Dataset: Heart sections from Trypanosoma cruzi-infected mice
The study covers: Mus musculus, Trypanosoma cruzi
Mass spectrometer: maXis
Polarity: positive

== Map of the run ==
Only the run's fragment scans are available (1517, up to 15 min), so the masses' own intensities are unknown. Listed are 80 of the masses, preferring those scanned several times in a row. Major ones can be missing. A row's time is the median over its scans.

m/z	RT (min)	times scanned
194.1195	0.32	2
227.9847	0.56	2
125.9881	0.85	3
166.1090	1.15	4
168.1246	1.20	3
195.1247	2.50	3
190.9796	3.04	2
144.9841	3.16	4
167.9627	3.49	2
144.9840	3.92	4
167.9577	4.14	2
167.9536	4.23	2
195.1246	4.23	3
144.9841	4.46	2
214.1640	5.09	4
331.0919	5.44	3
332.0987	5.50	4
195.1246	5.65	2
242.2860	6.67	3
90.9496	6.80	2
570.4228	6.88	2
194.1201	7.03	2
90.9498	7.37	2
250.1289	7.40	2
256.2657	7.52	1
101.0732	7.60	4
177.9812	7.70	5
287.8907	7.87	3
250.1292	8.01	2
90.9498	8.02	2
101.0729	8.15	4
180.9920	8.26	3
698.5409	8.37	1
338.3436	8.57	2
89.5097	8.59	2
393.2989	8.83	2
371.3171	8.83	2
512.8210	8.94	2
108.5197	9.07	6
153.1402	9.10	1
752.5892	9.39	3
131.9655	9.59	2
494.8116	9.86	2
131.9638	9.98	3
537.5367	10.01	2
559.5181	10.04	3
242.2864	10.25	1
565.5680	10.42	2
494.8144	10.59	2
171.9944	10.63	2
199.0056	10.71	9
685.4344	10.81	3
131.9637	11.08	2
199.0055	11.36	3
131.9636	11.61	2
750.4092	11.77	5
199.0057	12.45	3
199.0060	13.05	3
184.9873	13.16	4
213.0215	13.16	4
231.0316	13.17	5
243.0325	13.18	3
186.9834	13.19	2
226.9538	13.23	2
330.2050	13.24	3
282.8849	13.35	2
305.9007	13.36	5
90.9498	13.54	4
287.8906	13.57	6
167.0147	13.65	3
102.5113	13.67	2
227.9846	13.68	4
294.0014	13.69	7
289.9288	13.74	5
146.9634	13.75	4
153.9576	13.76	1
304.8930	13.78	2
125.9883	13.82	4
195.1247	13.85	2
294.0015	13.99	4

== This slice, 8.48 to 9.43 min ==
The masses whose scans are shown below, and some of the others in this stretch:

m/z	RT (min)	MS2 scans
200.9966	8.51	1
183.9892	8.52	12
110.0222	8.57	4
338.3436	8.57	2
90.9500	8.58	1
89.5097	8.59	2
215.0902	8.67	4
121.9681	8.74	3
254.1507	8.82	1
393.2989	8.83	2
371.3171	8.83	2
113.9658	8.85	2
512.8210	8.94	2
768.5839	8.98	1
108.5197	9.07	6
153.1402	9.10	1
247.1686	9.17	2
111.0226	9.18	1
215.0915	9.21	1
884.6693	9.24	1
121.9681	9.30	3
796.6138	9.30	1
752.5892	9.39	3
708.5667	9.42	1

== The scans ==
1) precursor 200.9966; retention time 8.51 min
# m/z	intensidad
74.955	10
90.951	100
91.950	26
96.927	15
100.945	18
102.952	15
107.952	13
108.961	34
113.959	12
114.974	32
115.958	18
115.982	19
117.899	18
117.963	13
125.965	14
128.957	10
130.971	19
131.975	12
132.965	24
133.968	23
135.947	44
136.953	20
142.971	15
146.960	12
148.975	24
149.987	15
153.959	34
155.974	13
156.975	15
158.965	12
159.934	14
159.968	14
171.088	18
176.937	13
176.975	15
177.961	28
Losses from the precursor: CH3NO to 155.974, C2H5NO2 to 125.965. No confident formula. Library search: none.

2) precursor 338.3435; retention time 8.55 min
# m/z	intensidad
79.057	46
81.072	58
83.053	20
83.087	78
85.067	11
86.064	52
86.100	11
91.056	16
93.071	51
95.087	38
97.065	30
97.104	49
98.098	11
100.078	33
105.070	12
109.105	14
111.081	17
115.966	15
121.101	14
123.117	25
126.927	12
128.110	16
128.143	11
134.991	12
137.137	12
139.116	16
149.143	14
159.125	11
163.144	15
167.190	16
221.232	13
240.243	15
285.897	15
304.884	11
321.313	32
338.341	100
Tentative composition C22H44NO+. Some main peaks are unassigned, so the spectrum may be mixed.

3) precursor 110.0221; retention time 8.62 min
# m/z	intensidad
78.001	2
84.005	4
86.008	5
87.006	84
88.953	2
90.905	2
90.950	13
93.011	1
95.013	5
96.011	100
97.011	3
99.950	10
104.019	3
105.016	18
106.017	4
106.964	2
No confident formula. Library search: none.

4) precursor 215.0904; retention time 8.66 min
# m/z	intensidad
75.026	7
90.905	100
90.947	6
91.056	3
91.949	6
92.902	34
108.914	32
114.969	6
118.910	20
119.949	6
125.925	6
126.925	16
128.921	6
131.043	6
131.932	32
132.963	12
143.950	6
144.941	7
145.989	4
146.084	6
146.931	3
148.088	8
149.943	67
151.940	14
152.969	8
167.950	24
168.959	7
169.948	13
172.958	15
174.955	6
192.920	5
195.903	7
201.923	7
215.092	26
Likely inorganic or metal-containing ion. A better scan would help confirm this. Estimated probability 0.78.

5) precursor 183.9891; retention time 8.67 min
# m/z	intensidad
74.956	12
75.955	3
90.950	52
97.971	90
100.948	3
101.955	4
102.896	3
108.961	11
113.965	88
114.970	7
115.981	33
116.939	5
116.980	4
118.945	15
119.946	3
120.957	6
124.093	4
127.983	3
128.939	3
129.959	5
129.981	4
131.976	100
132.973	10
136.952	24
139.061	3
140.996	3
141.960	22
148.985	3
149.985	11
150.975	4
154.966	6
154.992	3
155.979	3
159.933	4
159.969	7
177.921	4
Likely inorganic or metal-containing ion. Estimated probability 0.80.

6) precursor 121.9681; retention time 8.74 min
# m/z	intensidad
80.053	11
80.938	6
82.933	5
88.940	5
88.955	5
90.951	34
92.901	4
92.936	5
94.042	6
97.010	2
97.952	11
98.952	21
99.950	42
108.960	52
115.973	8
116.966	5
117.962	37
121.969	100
Likely inorganic or metal-containing ion. Estimated probability 0.80.

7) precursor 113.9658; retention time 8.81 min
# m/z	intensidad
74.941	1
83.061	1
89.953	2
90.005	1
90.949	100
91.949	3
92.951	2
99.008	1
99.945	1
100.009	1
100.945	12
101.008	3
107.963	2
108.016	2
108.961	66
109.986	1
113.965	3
Probably not a sample metabolite as such: iron adduct ion, FeC2H4NO+. Estimated probability 0.96.

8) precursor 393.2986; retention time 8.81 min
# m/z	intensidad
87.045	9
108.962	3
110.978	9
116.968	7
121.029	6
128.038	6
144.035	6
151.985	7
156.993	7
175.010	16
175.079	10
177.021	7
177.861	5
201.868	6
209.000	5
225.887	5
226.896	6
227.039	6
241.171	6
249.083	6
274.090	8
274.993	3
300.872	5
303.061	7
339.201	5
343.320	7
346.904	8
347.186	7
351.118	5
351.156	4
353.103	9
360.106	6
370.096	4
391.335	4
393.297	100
Composition C22H42NaO4+; not identified further. Another ion of the same compound would help confirm this.

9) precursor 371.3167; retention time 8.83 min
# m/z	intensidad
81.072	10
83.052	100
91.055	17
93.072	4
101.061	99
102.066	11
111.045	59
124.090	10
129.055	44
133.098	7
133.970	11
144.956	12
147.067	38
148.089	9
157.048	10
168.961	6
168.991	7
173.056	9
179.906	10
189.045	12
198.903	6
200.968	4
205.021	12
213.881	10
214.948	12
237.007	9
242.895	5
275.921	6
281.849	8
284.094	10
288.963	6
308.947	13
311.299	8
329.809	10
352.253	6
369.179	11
Composition C22H43O4+; not identified further. Estimated probability 0.95.
Assigned peaks: m/z 147.067 C6H11O4+; m/z 129.055 C6H9O3+; m/z 111.045 C6H7O2+; m/z 101.061 C5H9O2+; m/z 91.055 C7H7+

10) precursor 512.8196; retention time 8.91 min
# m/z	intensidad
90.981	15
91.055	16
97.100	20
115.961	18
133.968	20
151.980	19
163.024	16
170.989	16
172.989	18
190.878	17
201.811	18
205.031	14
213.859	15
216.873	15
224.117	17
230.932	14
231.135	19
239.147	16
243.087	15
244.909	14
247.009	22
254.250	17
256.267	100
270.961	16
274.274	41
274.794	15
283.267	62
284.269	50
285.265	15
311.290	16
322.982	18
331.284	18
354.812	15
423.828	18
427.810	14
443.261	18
No confident formula. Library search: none.

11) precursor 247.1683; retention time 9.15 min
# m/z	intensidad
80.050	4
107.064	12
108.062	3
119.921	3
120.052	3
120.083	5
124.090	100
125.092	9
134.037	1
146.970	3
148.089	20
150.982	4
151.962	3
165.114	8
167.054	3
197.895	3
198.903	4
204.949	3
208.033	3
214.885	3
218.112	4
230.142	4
Possibly a dimer of the ion at 124.090. Tentative formulas, best first: C16H23O2+ 0.27. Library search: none.

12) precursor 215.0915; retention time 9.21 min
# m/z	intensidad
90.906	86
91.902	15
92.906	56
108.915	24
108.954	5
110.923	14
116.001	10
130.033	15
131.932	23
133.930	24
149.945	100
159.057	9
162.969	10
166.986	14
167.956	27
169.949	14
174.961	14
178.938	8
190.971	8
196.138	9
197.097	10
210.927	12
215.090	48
Likely inorganic or metal-containing ion. Estimated probability 0.80.

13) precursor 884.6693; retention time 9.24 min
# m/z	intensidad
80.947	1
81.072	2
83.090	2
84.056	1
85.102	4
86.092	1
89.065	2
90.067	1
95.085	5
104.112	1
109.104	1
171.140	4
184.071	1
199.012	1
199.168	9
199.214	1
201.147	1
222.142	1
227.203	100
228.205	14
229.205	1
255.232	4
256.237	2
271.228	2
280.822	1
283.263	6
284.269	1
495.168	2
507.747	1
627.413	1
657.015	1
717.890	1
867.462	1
Ion C46H94NO14+, likely [M+NH4]+ of C46H90O14; structure open. Estimated probability 0.93.
Assigned peaks: m/z 283.263 C18H35O2+; m/z 255.232 C16H31O2+; m/z 227.203 C14H27O2+; m/z 199.168 C12H23O2+; m/z 95.085 C7H11+

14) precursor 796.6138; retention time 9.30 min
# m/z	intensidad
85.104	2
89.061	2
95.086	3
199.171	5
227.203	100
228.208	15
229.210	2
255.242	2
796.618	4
[M+NH4]+ of C42H82O12; a weak lead is CCCCCCCCCCCC(=O)OCCOCCOCCOCCOCCOCCOCCOCCOCCOC(=O)CCCCCCCCCCC or something close to it. Estimated probability 0.57.
Assigned peaks: m/z 796.618 precursor; m/z 227.203 C14H27O2+; m/z 199.171 C12H23O2+

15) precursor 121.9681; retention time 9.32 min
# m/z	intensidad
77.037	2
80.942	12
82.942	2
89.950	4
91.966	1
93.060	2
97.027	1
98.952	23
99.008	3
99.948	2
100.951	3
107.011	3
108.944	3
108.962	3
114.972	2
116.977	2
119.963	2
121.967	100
Likely inorganic or metal-containing ion. Estimated probability 0.80.

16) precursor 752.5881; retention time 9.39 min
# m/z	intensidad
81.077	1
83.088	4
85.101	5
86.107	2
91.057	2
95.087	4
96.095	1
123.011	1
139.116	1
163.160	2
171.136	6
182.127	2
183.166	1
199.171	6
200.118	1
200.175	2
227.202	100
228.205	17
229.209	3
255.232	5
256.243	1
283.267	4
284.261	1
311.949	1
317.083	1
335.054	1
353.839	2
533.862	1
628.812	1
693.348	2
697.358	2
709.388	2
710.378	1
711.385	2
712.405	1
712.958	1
Likely CCCCCCCCCCCC(=O)OCCOCCOCCOCCOCCOCCOCCOCCOC(=O)CCCCCCCCCCC or a close isomer (C40H78O11, [M+NH4]+). Estimated probability 0.74. Class: Glycerolipids. A better scan would help confirm this.
Assigned peaks: m/z 255.232 C16H31O2+; m/z 227.202 C14H27O2+; m/z 199.171 C12H23O2+; m/z 95.087 C7H11+; m/z 85.101 C6H13+

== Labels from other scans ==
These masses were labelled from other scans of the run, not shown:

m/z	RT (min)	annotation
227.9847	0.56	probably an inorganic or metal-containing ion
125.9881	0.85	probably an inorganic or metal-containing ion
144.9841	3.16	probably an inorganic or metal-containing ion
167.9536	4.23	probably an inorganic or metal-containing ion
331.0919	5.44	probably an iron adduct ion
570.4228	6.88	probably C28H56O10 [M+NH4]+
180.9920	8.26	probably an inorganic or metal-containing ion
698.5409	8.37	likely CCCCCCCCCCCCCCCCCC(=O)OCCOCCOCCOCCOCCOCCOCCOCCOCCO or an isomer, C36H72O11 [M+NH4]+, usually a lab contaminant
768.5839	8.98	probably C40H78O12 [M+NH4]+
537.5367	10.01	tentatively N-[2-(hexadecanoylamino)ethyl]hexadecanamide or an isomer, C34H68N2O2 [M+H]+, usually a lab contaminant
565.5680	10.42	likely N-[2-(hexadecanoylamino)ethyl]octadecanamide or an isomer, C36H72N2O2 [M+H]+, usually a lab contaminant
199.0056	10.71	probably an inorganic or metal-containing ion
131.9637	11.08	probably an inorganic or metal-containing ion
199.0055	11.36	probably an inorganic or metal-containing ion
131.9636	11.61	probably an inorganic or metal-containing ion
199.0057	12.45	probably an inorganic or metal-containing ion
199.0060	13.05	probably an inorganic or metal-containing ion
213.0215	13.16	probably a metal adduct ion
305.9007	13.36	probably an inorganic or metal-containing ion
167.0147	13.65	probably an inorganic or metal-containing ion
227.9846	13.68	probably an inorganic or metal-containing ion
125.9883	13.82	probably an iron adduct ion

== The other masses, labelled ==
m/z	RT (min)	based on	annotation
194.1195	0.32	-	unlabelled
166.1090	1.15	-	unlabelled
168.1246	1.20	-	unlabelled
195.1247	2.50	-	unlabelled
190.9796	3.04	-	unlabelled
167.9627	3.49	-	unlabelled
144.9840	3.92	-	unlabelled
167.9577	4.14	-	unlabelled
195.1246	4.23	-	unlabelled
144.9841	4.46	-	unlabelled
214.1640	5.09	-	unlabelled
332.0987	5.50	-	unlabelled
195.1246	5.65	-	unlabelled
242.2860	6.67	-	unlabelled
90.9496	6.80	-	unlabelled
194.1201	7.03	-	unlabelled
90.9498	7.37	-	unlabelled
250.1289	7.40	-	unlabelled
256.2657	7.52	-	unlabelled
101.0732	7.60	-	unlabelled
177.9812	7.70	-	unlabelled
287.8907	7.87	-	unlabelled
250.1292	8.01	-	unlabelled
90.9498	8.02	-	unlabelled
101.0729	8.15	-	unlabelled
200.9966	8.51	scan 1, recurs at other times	unlabelled (perhaps background, or a peak's tail)
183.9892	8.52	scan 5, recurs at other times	probably an inorganic or metal-containing ion (perhaps background, or a peak's tail)
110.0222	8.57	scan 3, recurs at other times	unlabelled (perhaps background, or a peak's tail)
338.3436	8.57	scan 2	tentatively C22H44NO+ (the spectrum may be mixed)
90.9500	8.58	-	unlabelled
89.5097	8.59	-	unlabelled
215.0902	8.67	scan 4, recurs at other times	probably an inorganic or metal-containing ion (perhaps background, or a peak's tail)
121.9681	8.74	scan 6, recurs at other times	probably an inorganic or metal-containing ion (perhaps background, or a peak's tail)
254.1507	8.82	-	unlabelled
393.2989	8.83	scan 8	probably C22H42NaO4+
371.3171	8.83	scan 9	C22H43O4+
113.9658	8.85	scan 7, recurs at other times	probably an iron adduct ion (perhaps background, or a peak's tail)
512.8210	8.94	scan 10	unlabelled
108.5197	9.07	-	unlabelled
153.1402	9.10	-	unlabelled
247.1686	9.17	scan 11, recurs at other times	unlabelled (perhaps background, or a peak's tail)
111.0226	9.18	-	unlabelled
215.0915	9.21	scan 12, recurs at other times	probably an inorganic or metal-containing ion (perhaps background, or a peak's tail)
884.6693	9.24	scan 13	probably C46H90O14 [M+NH4]+
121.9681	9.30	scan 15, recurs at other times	probably an inorganic or metal-containing ion (perhaps background, or a peak's tail)
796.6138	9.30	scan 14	tentatively CCCCCCCCCCCC(=O)OCCOCCOCCOCCOCCOCCOCCOCCOCCOC(=O)CCCCCCCCCCC or an isomer, C42H82O12 [M+NH4]+, usually a lab contaminant
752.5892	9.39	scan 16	likely CCCCCCCCCCCC(=O)OCCOCCOCCOCCOCCOCCOCCOCCOC(=O)CCCCCCCCCCC or an isomer, C40H78O11 [M+NH4]+, usually a lab contaminant
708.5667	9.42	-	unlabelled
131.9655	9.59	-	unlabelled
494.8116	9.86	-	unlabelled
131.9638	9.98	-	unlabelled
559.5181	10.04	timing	probably [M+Na]+ of the molecule that gives 537.5367 (tentatively N-[2-(hexadecanoylamino)ethyl]hexadecanamide or an isomer), usually a lab contaminant
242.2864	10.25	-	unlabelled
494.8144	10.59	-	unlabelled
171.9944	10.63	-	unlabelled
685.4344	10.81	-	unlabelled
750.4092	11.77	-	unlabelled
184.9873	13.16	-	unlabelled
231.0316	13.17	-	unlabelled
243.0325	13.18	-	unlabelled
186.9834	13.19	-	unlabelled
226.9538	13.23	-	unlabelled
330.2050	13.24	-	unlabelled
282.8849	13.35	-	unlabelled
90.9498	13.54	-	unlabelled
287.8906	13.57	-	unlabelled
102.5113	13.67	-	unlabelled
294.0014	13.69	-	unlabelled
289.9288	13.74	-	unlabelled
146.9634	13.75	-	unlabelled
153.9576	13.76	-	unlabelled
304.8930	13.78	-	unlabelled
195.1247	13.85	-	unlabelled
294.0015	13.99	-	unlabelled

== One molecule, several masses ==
- At 10.01 min, 2 masses probably come from one molecule, tentatively N-[2-(hexadecanoylamino)ethyl]hexadecanamide or an isomer (C34H68N2O2), usually a lab contaminant: 537.5367 [M+H]+ and 559.5181 [M+Na]+.